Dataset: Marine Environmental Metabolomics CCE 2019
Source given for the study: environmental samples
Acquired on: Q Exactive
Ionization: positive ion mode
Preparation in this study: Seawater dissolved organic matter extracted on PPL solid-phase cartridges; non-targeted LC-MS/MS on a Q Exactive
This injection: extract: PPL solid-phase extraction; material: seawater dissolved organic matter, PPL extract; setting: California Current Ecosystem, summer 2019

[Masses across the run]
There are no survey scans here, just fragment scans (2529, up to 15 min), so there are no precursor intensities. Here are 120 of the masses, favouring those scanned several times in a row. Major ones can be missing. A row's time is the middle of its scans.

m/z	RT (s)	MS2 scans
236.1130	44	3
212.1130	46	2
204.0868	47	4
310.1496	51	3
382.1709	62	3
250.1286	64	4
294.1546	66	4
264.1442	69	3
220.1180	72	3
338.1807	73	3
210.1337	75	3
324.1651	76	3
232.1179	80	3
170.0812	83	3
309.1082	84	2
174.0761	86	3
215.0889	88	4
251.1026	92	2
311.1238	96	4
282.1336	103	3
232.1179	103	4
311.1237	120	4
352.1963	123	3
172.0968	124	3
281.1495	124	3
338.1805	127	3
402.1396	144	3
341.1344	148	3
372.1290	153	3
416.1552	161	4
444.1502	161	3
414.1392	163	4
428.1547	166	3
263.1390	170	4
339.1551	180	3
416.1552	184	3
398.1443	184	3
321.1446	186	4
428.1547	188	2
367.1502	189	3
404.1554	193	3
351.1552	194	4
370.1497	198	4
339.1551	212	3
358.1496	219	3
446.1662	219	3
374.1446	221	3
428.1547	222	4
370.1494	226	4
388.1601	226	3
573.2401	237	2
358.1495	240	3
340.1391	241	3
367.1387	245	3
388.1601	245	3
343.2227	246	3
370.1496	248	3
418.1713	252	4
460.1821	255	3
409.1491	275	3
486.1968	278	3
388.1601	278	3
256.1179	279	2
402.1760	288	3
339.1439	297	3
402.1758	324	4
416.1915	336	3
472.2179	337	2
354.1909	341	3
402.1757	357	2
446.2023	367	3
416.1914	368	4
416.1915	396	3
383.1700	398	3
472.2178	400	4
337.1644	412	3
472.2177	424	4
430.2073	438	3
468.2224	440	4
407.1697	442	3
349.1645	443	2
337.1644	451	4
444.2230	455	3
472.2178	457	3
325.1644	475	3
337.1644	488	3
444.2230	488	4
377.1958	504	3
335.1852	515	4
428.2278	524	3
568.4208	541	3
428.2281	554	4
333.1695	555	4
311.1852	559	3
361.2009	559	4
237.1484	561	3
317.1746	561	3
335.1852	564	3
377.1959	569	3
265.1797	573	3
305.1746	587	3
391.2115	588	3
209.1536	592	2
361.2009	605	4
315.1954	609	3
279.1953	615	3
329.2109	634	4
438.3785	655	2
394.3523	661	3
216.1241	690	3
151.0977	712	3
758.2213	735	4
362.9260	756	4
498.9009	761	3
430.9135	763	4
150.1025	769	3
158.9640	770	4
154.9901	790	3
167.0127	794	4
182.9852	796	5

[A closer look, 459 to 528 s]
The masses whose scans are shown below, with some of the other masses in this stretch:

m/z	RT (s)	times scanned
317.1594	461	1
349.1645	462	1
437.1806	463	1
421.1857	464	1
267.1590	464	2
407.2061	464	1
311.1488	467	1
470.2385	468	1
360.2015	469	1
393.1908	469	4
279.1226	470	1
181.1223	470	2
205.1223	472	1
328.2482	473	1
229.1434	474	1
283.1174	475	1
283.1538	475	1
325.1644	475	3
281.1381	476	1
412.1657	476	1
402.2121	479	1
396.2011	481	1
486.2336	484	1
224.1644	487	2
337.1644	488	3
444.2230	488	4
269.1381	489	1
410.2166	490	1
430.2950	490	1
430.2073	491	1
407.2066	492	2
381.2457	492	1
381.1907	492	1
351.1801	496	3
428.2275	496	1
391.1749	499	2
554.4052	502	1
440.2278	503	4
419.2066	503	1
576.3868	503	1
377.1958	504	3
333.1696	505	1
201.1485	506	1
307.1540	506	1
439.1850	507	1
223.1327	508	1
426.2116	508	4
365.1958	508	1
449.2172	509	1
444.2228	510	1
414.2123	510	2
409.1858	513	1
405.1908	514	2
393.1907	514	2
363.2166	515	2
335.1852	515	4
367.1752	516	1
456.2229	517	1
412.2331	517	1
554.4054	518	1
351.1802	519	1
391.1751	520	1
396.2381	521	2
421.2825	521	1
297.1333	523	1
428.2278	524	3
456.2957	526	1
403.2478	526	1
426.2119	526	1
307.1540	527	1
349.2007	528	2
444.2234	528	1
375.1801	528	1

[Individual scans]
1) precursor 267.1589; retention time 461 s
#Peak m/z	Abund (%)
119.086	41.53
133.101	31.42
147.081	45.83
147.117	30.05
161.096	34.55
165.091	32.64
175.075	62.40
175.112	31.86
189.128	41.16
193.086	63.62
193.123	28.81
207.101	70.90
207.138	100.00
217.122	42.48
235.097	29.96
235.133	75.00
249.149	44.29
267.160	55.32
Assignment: Ion formula C15H23O4+; adduct and structure open.
Peak formulas, by exact mass: 267.160 = C15H23O4+ (precursor) | 249.149 = C15H21O3+ loss of H2O | 235.133 = C14H19O3+ loss of CH4O | 217.122 = C14H17O2+ | 207.138 = C13H19O2+ loss of C2H4O2 | 207.101 = C12H15O3+ loss of C3H8O | 193.123 = C12H17O2+ loss of C3H6O2 | 193.086 = C11H13O3+ loss of C4H10O | 189.128 = C13H17O+ loss of C2H6O3 | 175.112 = C12H15O+ loss of C3H8O3 | 165.091 = C10H13O2+ | 161.096 = C11H13O+ | 147.117 = C11H15+ | 147.081 = C10H11O+ | 133.101 = C10H13+ | 119.086 = C9H11+

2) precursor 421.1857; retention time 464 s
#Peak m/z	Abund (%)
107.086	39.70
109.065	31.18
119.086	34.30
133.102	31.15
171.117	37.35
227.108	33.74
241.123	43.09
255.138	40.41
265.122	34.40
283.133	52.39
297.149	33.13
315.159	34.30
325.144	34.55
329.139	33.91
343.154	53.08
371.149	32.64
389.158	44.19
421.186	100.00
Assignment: Likely formula C22H28O8 ([M+H]+, ion C22H29O8+).
Peak formulas, by exact mass: 421.186 = C22H29O8+ (precursor) | 343.154 = C20H23O5+ loss of C2H6O3 | 329.139 = C19H21O5+ loss of C3H8O3 | 325.144 = C20H21O4+ | 315.159 = C19H23O4+ | 297.149 = C19H21O3+ | 283.133 = C18H19O3+ | 241.123 = C16H17O2+ | 227.108 = C15H15O2+ | 171.117 = C13H15+ | 133.102 = C10H13+ | 119.086 = C9H11+ | 109.065 = C7H9O+ | 107.086 = C8H11+

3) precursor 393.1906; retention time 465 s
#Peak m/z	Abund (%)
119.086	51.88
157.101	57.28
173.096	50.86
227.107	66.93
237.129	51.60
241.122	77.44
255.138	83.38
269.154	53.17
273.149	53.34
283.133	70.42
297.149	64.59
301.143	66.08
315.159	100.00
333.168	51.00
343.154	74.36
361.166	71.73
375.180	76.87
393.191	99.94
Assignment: Ion formula C21H29O7+; adduct and structure open.
Peak formulas, by exact mass: 393.191 = C21H29O7+ (precursor) | 361.166 = C20H25O6+ loss of CH4O | 343.154 = C20H23O5+ | 315.159 = C19H23O4+ loss of C2H6O3 | 301.143 = C18H21O4+ loss of C3H8O3 | 297.149 = C19H21O3+ | 283.133 = C18H19O3+ | 273.149 = C17H21O3+ | 269.154 = C18H21O2+ | 255.138 = C17H19O2+ | 241.122 = C16H17O2+ | 227.107 = C15H15O2+ | 119.086 = C9H11+

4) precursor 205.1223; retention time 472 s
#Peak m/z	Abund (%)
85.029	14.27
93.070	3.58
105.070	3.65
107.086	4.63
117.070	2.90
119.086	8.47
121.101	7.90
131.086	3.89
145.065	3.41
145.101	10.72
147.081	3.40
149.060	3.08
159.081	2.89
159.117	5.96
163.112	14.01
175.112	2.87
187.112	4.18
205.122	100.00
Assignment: Ion formula C13H17O2+; adduct and structure open.
Peak formulas, by exact mass: 205.122 = C13H17O2+ (precursor) | 187.112 = C13H15O+ loss of H2O | 175.112 = C12H15O+ loss of CH2O | 163.112 = C11H15O+ loss of C2H2O | 159.117 = C12H15+ loss of CH2O2 | 159.081 = C11H11O+ loss of C2H6O | 149.060 = C9H9O2+ loss of C4H8 | 147.081 = C10H11O+ loss of C3H6O | 145.065 = C10H9O+ loss of C3H8O | 131.086 = C10H11+ loss of C3H6O2 | 121.101 = C9H13+ loss of C4H4O2 | 119.086 = C9H11+ loss of C4H6O2 | 117.070 = C9H9+ loss of C4H8O2 | 107.086 = C8H11+ loss of C5H6O2 | 105.070 = C8H9+ | 93.070 = C7H9+ | 85.029 = C4H5O2+

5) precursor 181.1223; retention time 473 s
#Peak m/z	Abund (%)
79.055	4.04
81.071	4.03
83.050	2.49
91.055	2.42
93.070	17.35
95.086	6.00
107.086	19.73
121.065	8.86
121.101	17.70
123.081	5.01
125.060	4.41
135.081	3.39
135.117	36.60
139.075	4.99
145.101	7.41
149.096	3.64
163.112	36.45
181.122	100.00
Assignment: [M+H]+, C11H16O2, CC1(C)CCCC2(C)OC(=O)C=C12, Dihydroactinidiolide [level 2]. Compound class: Organoheterocyclic compounds > Benzofurans.
Peak formulas, by exact mass: 181.122 = C11H17O2+ (precursor) | 163.112 = C11H15O+ loss of H2O | 139.075 = C8H11O2+ loss of C3H6 | 135.117 = C10H15+ loss of CH2O2 | 125.060 = C7H9O2+ loss of C4H8 | 123.081 = C8H11O+ loss of C3H6O | 121.101 = C9H13+ loss of C2H4O2 | 121.065 = C8H9O+ loss of C3H8O | 107.086 = C8H11+ loss of C3H6O2 | 95.086 = C7H11+ loss of C4H6O2 | 93.070 = C7H9+ loss of C4H8O2 | 91.055 = C7H7+ loss of C4H10O2 | 81.071 = C6H9+ | 79.055 = C6H7+

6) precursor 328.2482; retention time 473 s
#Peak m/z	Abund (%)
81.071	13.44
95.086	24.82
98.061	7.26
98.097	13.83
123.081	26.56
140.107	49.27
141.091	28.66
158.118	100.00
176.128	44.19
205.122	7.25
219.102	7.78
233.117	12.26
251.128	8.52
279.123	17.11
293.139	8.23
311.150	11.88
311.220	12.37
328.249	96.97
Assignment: Tentatively CC(C)CC1NC(=O)CCCCCCCC(C)OC(=O)CC1O or a related isomer (C18H33NO4, [M+H]+).
Peak formulas, by exact mass: 328.249 = C18H34NO4+ (precursor) | 176.128 = C8H18NO3+ | 158.118 = C8H16NO2+ | 141.091 = C8H13O2+ | 140.107 = C8H14NO+ | 123.081 = C8H11O+ | 98.097 = C6H12N+ | 98.061 = C5H8NO+ | 95.086 = C7H11+ | 81.071 = C6H9+

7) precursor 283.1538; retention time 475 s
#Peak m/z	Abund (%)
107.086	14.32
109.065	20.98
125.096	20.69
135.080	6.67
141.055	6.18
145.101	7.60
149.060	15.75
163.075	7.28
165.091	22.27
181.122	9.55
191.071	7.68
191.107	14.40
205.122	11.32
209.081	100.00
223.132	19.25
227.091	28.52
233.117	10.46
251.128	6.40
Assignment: Likely formula C15H22O5 ([M+H]+, ion C15H23O5+).
Peak formulas, by exact mass: 251.128 = C14H19O4+ loss of CH4O | 233.117 = C14H17O3+ | 227.091 = C11H15O5+ loss of C4H8 | 209.081 = C11H13O4+ loss of C4H10O | 205.122 = C13H17O2+ loss of C2H6O3 | 191.107 = C12H15O2+ loss of C3H8O3 | 181.122 = C11H17O2+ | 165.091 = C10H13O2+ | 163.075 = C10H11O2+ | 149.060 = C9H9O2+ | 141.055 = C7H9O3+ | 135.080 = C9H11O+ | 125.096 = C8H13O+ | 109.065 = C7H9O+ | 107.086 = C8H11+

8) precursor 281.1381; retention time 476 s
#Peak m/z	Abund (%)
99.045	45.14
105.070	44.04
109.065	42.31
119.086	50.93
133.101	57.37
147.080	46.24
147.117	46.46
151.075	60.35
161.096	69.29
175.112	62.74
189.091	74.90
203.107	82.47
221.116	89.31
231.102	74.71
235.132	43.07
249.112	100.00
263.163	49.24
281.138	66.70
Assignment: Likely formula C15H20O5 ([M+H]+, ion C15H21O5+). A better scan would help confirm this.
Peak formulas, by exact mass: 281.138 = C15H21O5+ (precursor) | 249.112 = C14H17O4+ loss of CH4O | 231.102 = C14H15O3+ | 203.107 = C13H15O2+ loss of C2H6O3 | 189.091 = C12H13O2+ loss of C3H8O3 | 175.112 = C12H15O+ | 161.096 = C11H13O+ | 151.075 = C9H11O2+ | 147.117 = C11H15+ | 147.080 = C10H11O+ | 133.101 = C10H13+ | 119.086 = C9H11+ | 109.065 = C7H9O+ | 105.070 = C8H9+ | 99.045 = C5H7O2+

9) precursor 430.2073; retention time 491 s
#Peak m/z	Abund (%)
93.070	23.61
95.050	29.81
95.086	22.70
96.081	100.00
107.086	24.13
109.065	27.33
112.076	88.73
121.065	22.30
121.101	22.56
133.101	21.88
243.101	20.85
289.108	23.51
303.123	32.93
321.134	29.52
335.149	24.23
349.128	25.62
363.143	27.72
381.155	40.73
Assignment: Ion formula C20H32NO9+; adduct and structure open. A better scan would help confirm this.
Peak formulas, by exact mass: 381.155 = C19H25O8+ | 349.128 = C18H21O7+ | 335.149 = C18H23O6+ | 321.134 = C17H21O6+ | 303.123 = C17H19O5+ | 133.101 = C10H13+ | 121.101 = C9H13+ | 121.065 = C8H9O+ | 109.065 = C7H9O+ | 107.086 = C8H11+ | 95.086 = C7H11+ | 95.050 = C6H7O+ | 93.070 = C7H9+

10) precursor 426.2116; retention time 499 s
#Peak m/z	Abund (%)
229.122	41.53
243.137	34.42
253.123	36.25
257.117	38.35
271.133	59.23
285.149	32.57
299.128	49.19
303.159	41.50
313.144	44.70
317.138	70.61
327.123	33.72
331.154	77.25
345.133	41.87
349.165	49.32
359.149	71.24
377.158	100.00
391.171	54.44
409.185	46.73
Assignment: Likely formula C21H28O8 ([M+NH4]+, ion C21H32NO8+).
Peak formulas, by exact mass: 349.165 = C19H25O6+ loss of C2H7NO2 | 331.154 = C19H23O5+ | 327.123 = C19H19O5+ | 317.138 = C18H21O5+ | 313.144 = C19H21O4+ | 303.159 = C18H23O4+ | 299.128 = C18H19O4+ | 285.149 = C18H21O3+ | 229.122 = C15H17O2+

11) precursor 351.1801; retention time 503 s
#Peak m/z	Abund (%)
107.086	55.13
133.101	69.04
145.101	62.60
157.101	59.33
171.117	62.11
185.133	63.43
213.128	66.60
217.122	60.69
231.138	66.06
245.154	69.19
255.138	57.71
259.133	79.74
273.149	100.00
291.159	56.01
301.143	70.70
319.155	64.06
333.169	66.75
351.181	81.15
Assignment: Likely formula C19H26O6 ([M+H]+, ion C19H27O6+).
Peak formulas, by exact mass: 351.181 = C19H27O6+ (precursor) | 319.155 = C18H23O5+ loss of CH4O | 301.143 = C18H21O4+ | 291.159 = C17H23O4+ loss of C2H4O2 | 273.149 = C17H21O3+ loss of C2H6O3 | 255.138 = C17H19O2+ | 245.154 = C16H21O2+ | 231.138 = C15H19O2+ | 213.128 = C15H17O+ | 185.133 = C14H17+ | 171.117 = C13H15+ | 133.101 = C10H13+ | 107.086 = C8H11+

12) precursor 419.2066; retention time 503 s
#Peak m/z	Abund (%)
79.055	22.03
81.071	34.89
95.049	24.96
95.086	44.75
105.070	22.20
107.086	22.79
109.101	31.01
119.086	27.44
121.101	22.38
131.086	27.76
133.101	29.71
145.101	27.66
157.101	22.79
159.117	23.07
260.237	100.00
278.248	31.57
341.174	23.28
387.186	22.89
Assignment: Ion formula C23H31O7+; adduct and structure open. A better scan would help confirm this.
Peak formulas, by exact mass: 159.117 = C12H15+ | 133.101 = C10H13+ | 131.086 = C10H11+ | 121.101 = C9H13+ | 119.086 = C9H11+ | 109.101 = C8H13+ | 107.086 = C8H11+ | 105.070 = C8H9+ | 95.086 = C7H11+ | 95.049 = C6H7O+ | 81.071 = C6H9+ | 79.055 = C6H7+

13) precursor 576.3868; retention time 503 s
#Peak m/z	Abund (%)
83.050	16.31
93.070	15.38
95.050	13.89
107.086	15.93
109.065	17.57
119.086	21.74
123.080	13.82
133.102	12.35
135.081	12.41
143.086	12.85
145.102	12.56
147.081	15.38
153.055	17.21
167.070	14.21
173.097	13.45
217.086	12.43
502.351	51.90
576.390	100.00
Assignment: Likely formula C31H55NO7 ([M+Na]+, ion C31H55NNaO7+). A better scan would help confirm this.
Peak formulas, by exact mass: 576.390 = C31H55NNaO7+ (precursor) | 502.351 = C28H49NNaO5+ loss of C3H6O2 | 217.086 = C13H13O3+ | 167.070 = C9H11O3+ | 153.055 = C8H9O3+ | 147.081 = C10H11O+ | 143.086 = C11H11+ | 135.081 = C9H11O+ | 133.102 = C10H13+ | 123.080 = C8H11O+ | 119.086 = C9H11+ | 109.065 = C7H9O+ | 107.086 = C8H11+ | 95.050 = C6H7O+ | 93.070 = C7H9+ | 83.050 = C5H7O+

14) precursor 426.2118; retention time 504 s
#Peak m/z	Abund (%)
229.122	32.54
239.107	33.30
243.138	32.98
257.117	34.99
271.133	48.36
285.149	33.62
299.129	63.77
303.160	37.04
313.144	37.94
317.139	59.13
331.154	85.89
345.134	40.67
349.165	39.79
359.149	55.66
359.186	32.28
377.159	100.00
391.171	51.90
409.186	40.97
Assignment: Likely formula C21H28O8 ([M+NH4]+, ion C21H32NO8+).
Peak formulas, by exact mass: 409.186 = C21H29O8+ loss of NH3 | 349.165 = C19H25O6+ loss of C2H7NO2 | 345.134 = C19H21O6+ | 331.154 = C19H23O5+ | 317.139 = C18H21O5+ | 313.144 = C19H21O4+ | 303.160 = C18H23O4+ | 299.129 = C18H19O4+ | 285.149 = C18H21O3+ | 229.122 = C15H17O2+

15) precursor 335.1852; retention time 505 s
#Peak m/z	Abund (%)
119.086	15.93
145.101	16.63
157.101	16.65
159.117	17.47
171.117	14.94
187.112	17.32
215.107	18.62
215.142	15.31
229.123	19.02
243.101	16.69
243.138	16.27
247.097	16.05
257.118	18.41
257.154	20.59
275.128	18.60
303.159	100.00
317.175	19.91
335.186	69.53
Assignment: Ion formula C19H27O5+; adduct and structure open.
Peak formulas, by exact mass: 335.186 = C19H27O5+ (precursor) | 317.175 = C19H25O4+ loss of H2O | 275.128 = C16H19O4+ loss of C3H8O | 257.154 = C17H21O2+ loss of C2H6O3 | 257.118 = C16H17O3+ | 247.097 = C14H15O4+ loss of C5H12O | 243.138 = C16H19O2+ loss of C3H8O3 | 229.123 = C15H17O2+ | 215.107 = C14H15O2+ | 187.112 = C13H15O+ | 171.117 = C13H15+ | 159.117 = C12H15+ | 119.086 = C9H11+

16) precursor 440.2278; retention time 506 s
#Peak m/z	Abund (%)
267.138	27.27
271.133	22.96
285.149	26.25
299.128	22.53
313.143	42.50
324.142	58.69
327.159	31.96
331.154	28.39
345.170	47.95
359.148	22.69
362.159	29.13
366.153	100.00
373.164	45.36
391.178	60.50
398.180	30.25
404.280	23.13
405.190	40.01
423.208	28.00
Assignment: Likely formula C22H30O8 ([M+NH4]+, ion C22H34NO8+).

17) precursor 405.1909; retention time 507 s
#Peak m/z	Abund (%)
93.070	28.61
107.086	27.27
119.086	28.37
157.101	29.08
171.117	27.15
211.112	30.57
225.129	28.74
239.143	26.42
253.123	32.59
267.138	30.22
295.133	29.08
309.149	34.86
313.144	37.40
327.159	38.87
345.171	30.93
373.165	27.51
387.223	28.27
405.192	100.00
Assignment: Likely formula C22H28O7 ([M+H]+, ion C22H29O7+).
Peak formulas, by exact mass: 405.192 = C22H29O7+ (precursor) | 373.165 = C21H25O6+ loss of CH4O | 345.171 = C20H25O5+ loss of C2H4O2 | 327.159 = C20H23O4+ loss of C2H6O3 | 313.144 = C19H21O4+ loss of C3H8O3 | 309.149 = C20H21O3+ | 295.133 = C19H19O3+ | 267.138 = C18H19O2+ | 253.123 = C17H17O2+ | 239.143 = C17H19O+ | 225.129 = C16H17O+ | 211.112 = C15H15O+ | 171.117 = C13H15+ | 119.086 = C9H11+ | 107.086 = C8H11+ | 93.070 = C7H9+

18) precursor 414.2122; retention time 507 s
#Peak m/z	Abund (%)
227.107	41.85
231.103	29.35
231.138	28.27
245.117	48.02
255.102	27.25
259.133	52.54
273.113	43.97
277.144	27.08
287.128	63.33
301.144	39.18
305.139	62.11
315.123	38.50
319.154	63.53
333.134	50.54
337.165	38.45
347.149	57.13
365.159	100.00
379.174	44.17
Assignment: Likely formula C20H28O8 ([M+NH4]+, ion C20H32NO8+).
Peak formulas, by exact mass: 347.149 = C19H23O6+ | 337.165 = C18H25O6+ loss of C2H7NO2 | 333.134 = C18H21O6+ | 319.154 = C18H23O5+ | 315.123 = C18H19O5+ | 305.139 = C17H21O5+ | 301.144 = C18H21O4+ | 287.128 = C17H19O4+ | 277.144 = C16H21O4+ | 231.138 = C15H19O2+ | 227.107 = C15H15O2+

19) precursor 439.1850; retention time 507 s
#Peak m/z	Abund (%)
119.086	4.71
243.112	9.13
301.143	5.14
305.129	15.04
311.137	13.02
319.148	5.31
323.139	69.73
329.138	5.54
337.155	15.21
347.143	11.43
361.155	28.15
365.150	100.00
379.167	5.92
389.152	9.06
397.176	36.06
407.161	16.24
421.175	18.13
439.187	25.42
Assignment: Likely formula C24H26N2O6 ([M+H]+, ion C24H27N2O6+).
Peak formulas, by exact mass: 439.187 = C24H27N2O6+ (precursor) | 407.161 = C23H23N2O5+ loss of CH4O | 397.176 = C22H25N2O5+ loss of C2H2O | 389.152 = C23H21N2O4+ | 379.167 = C22H23N2O4+ loss of C2H4O2 | 365.150 = C21H21N2O4+ loss of C3H6O2 | 361.155 = C22H21N2O3+ loss of C2H6O3 | 337.155 = C20H21N2O3+ | 323.139 = C19H19N2O3+ | 311.137 = C15H21NO6+• | 305.129 = C19H17N2O2+ | 119.086 = C9H11+

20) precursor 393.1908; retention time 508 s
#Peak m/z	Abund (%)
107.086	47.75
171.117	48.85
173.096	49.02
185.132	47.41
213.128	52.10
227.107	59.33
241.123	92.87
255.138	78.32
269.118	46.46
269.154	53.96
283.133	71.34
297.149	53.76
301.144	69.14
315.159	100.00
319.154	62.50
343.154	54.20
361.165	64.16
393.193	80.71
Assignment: Likely formula C21H28O7 ([M+H]+, ion C21H29O7+).
Peak formulas, by exact mass: 393.193 = C21H29O7+ (precursor) | 361.165 = C20H25O6+ loss of CH4O | 343.154 = C20H23O5+ | 319.154 = C18H23O5+ loss of C3H6O2 | 315.159 = C19H23O4+ loss of C2H6O3 | 301.144 = C18H21O4+ loss of C3H8O3 | 297.149 = C19H21O3+ | 283.133 = C18H19O3+ | 269.154 = C18H21O2+ | 255.138 = C17H19O2+ | 241.123 = C16H17O2+ | 227.107 = C15H15O2+ | 213.128 = C15H17O+ | 185.132 = C14H17+ | 171.117 = C13H15+ | 107.086 = C8H11+

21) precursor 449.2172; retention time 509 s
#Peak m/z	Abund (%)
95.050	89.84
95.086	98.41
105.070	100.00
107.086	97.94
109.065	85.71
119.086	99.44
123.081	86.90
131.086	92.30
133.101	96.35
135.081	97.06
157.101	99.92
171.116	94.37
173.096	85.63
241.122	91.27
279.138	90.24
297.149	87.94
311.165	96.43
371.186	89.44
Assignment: Best ion formula, uncertain: C24H33O8+.
Peak formulas, by exact mass: 371.186 = C22H27O5+ loss of C2H6O3 | 311.165 = C20H23O3+ | 297.149 = C19H21O3+ | 241.122 = C16H17O2+ | 135.081 = C9H11O+ | 133.101 = C10H13+ | 131.086 = C10H11+ | 123.081 = C8H11O+ | 119.086 = C9H11+ | 109.065 = C7H9O+ | 107.086 = C8H11+ | 105.070 = C8H9+ | 95.086 = C7H11+ | 95.050 = C6H7O+

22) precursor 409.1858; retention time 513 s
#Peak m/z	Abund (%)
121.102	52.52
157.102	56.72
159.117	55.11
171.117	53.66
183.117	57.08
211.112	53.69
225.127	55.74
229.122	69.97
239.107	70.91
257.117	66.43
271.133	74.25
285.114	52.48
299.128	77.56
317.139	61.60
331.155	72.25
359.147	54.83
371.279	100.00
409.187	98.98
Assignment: Likely formula C21H28O8 ([M+H]+, ion C21H29O8+).
Peak formulas, by exact mass: 409.187 = C21H29O8+ (precursor) | 331.155 = C19H23O5+ loss of C2H6O3 | 317.139 = C18H21O5+ loss of C3H8O3 | 299.128 = C18H19O4+ | 271.133 = C17H19O3+ | 229.122 = C15H17O2+ | 225.127 = C16H17O+ | 211.112 = C15H15O+ | 183.117 = C14H15+ | 171.117 = C13H15+ | 159.117 = C12H15+ | 121.102 = C9H13+

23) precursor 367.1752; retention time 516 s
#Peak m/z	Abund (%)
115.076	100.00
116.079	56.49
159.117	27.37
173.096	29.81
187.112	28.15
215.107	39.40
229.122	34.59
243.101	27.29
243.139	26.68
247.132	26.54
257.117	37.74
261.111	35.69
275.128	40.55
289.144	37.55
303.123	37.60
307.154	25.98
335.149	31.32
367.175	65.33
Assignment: Likely formula C19H26O7 ([M+H]+, ion C19H27O7+).
Peak formulas, by exact mass: 367.175 = C19H27O7+ (precursor) | 335.149 = C18H23O6+ loss of CH4O | 307.154 = C17H23O5+ loss of C2H4O2 | 303.123 = C17H19O5+ | 289.144 = C17H21O4+ loss of C2H6O3 | 275.128 = C16H19O4+ loss of C3H8O3 | 257.117 = C16H17O3+ | 243.139 = C16H19O2+ | 229.122 = C15H17O2+ | 215.107 = C14H15O2+ | 187.112 = C13H15O+ | 159.117 = C12H15+ | 115.076 = C6H11O2+

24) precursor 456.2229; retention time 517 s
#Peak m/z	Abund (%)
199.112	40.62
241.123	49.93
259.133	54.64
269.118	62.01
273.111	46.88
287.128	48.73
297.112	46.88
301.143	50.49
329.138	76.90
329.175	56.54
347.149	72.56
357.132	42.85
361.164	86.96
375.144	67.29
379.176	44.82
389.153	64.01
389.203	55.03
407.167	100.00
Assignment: Likely formula C22H30O9 ([M+NH4]+, ion C22H34NO9+).
Peak formulas, by exact mass: 379.176 = C20H27O7+ loss of C2H7NO2 | 375.144 = C20H23O7+ | 347.149 = C19H23O6+ | 329.175 = C20H25O4+ | 329.138 = C19H21O5+ | 259.133 = C16H19O3+ | 241.123 = C16H17O2+ | 199.112 = C14H15O+

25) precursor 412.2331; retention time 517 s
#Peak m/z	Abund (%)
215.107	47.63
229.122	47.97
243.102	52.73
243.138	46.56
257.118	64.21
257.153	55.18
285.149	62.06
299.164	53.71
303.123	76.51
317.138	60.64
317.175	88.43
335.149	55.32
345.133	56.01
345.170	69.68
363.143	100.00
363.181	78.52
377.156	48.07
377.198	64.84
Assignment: Likely formula C21H30O7 ([M+NH4]+, ion C21H34NO7+).
Peak formulas, by exact mass: 377.198 = C21H29O6+ loss of H2O + NH3 | 363.181 = C20H27O6+ | 345.170 = C20H25O5+ | 335.149 = C18H23O6+ | 317.175 = C19H25O4+ | 317.138 = C18H21O5+ | 299.164 = C19H23O3+ | 285.149 = C18H21O3+ | 215.107 = C14H15O2+

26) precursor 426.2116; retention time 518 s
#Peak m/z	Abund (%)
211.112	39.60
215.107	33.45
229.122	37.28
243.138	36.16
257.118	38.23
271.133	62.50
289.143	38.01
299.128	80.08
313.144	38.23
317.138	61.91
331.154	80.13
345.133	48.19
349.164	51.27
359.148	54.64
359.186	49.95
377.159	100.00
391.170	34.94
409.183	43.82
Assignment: Likely formula C21H28O8 ([M+NH4]+, ion C21H32NO8+).
Peak formulas, by exact mass: 349.164 = C19H25O6+ loss of C2H7NO2 | 345.133 = C19H21O6+ | 331.154 = C19H23O5+ | 317.138 = C18H21O5+ | 313.144 = C19H21O4+ | 299.128 = C18H19O4+ | 289.143 = C17H21O4+ | 229.122 = C15H17O2+ | 215.107 = C14H15O2+ | 211.112 = C15H15O+

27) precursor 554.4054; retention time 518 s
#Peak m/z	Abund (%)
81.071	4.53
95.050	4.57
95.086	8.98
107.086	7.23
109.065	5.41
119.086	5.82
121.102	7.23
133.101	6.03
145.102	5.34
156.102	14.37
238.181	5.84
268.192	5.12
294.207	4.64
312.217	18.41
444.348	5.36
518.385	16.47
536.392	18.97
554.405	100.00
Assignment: Likely formula C31H55NO7 ([M+H]+, ion C31H56NO7+). A better scan would help confirm this.
Peak formulas, by exact mass: 554.405 = C31H56NO7+ (precursor) | 518.385 = C31H52NO5+ loss of 2 H2O | 444.348 = C28H46NO3+ | 312.217 = C17H30NO4+ | 294.207 = C17H28NO3+ | 268.192 = C15H26NO3+ | 238.181 = C14H24NO2+ | 156.102 = C8H14NO2+ | 133.101 = C10H13+ | 121.102 = C9H13+ | 119.086 = C9H11+ | 109.065 = C7H9O+ | 107.086 = C8H11+ | 95.086 = C7H11+ | 95.050 = C6H7O+ | 81.071 = C6H9+

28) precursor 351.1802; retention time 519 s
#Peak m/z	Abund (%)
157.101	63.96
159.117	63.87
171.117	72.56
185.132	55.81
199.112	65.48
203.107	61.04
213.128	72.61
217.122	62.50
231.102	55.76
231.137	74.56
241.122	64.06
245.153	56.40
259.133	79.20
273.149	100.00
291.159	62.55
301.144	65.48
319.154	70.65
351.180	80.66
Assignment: Likely formula C19H26O6 ([M+H]+, ion C19H27O6+).
Peak formulas, by exact mass: 351.180 = C19H27O6+ (precursor) | 319.154 = C18H23O5+ loss of CH4O | 301.144 = C18H21O4+ | 291.159 = C17H23O4+ loss of C2H4O2 | 273.149 = C17H21O3+ loss of C2H6O3 | 259.133 = C16H19O3+ loss of C3H8O3 | 241.122 = C16H17O2+ | 231.102 = C14H15O3+ | 217.122 = C14H17O2+ | 213.128 = C15H17O+ | 203.107 = C13H15O2+ | 199.112 = C14H15O+ | 185.132 = C14H17+ | 171.117 = C13H15+ | 159.117 = C12H15+

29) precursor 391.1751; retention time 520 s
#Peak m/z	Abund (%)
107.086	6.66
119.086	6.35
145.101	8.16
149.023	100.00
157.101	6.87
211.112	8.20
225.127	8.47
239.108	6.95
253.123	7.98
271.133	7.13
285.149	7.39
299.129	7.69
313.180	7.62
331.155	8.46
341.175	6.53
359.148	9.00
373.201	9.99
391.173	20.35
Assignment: Likely formula C21H26O7 ([M+H]+, ion C21H27O7+).
Peak formulas, by exact mass: 391.173 = C21H27O7+ (precursor) | 331.155 = C19H23O5+ loss of C2H4O2 | 313.180 = C20H25O3+ loss of CH2O4 | 299.129 = C18H19O4+ loss of C3H8O3 | 285.149 = C18H21O3+ | 271.133 = C17H19O3+ | 253.123 = C17H17O2+ | 239.108 = C16H15O2+ | 225.127 = C16H17O+ | 211.112 = C15H15O+ | 149.023 = C8H5O3+ | 119.086 = C9H11+ | 107.086 = C8H11+

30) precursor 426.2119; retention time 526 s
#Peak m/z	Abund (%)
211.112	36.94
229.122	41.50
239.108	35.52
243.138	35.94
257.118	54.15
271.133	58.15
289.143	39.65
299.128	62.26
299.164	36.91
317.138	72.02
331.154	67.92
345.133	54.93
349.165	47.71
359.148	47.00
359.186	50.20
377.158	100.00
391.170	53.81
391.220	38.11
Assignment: Likely formula C21H28O8 ([M+NH4]+, ion C21H32NO8+).
Peak formulas, by exact mass: 349.165 = C19H25O6+ loss of C2H7NO2 | 345.133 = C19H21O6+ | 331.154 = C19H23O5+ | 317.138 = C18H21O5+ | 299.164 = C19H23O3+ | 299.128 = C18H19O4+ | 289.143 = C17H21O4+ | 243.138 = C16H19O2+ | 229.122 = C15H17O2+ | 211.112 = C15H15O+

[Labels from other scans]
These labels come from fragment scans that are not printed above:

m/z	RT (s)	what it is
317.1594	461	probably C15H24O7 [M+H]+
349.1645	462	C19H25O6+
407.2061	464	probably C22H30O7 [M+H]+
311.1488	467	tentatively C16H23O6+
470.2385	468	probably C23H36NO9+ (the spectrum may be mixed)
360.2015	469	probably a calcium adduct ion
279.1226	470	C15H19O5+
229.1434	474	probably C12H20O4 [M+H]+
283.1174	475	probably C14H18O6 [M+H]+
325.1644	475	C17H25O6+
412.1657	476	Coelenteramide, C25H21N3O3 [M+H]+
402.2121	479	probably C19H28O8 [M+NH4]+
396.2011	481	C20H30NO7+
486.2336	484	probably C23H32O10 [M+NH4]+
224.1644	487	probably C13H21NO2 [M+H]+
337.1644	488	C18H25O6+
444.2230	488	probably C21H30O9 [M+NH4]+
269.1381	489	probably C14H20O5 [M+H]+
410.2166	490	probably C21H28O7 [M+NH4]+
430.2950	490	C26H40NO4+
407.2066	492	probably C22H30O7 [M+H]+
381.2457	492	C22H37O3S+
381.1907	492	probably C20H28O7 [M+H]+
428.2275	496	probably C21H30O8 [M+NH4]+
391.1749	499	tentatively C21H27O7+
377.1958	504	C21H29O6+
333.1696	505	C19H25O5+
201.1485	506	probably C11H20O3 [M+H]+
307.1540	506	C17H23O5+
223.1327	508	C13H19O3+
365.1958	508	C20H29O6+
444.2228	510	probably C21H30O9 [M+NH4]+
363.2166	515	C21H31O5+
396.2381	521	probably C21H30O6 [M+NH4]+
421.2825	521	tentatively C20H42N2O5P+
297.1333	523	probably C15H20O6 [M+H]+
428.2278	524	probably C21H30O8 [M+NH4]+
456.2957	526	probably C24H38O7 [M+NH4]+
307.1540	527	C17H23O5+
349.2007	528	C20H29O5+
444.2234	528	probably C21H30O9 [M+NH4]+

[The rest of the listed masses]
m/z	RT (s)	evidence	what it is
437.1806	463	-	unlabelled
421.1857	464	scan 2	probably C22H28O8 [M+H]+
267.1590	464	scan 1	C15H23O4+
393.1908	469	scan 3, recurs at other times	C21H29O7+ (perhaps background, or a peak's tail)
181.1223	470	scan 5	putatively Dihydroactinidiolide, C11H16O2 [M+H]+
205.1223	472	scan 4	C13H17O2+
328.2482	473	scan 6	tentatively CC(C)CC1NC(=O)CCCCCCCC(C)OC(=O)CC1O or an isomer, C18H33NO4 [M+H]+
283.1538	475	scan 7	probably C15H22O5 [M+H]+
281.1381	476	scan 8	probably C15H20O5 [M+H]+
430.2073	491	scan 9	probably C20H32NO9+
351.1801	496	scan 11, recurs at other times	probably C19H26O6 [M+H]+ (perhaps background, or a peak's tail)
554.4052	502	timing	probably [M+H]+ of the molecule that gives 576.3868 (C31H55NO7)
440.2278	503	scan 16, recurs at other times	probably C22H30O8 [M+NH4]+ (perhaps background, or a peak's tail)
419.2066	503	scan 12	probably C23H31O7+
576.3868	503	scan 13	probably C31H55NO7 [M+Na]+
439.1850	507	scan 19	probably C24H26N2O6 [M+H]+
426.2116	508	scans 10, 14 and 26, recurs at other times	probably C21H28O8 [M+NH4]+ (perhaps background, or a peak's tail)
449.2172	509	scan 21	tentatively C24H33O8+
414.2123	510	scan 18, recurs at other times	probably C20H28O8 [M+NH4]+ (perhaps background, or a peak's tail)
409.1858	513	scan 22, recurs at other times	probably C21H28O8 [M+H]+ (perhaps background, or a peak's tail)
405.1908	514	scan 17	probably C22H28O7 [M+H]+
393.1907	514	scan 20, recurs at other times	probably C21H28O7 [M+H]+ (perhaps background, or a peak's tail)
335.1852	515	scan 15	C19H27O5+
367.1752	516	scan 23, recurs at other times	probably C19H26O7 [M+H]+ (perhaps background, or a peak's tail)
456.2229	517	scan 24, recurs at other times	probably C22H30O9 [M+NH4]+ (perhaps background, or a peak's tail)
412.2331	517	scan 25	probably C21H30O7 [M+NH4]+
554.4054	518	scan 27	probably C31H55NO7 [M+H]+
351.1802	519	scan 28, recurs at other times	probably C19H26O6 [M+H]+ (perhaps background, or a peak's tail)
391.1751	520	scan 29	probably C21H26O7 [M+H]+
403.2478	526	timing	probably [M+H-2H2O]+ of the molecule that gives 456.2957 (C24H38O7)
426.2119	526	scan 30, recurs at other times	probably C21H28O8 [M+NH4]+ (perhaps background, or a peak's tail)
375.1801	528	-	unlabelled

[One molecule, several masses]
- At 503 s, 2 masses probably come from one molecule, C31H55NO7: 576.3868 [M+Na]+ and 554.4052 [M+H]+.
- At 526 s, 2 masses probably come from one molecule, C24H38O7: 456.2957 [M+NH4]+ and 403.2478 [M+H-2H2O]+.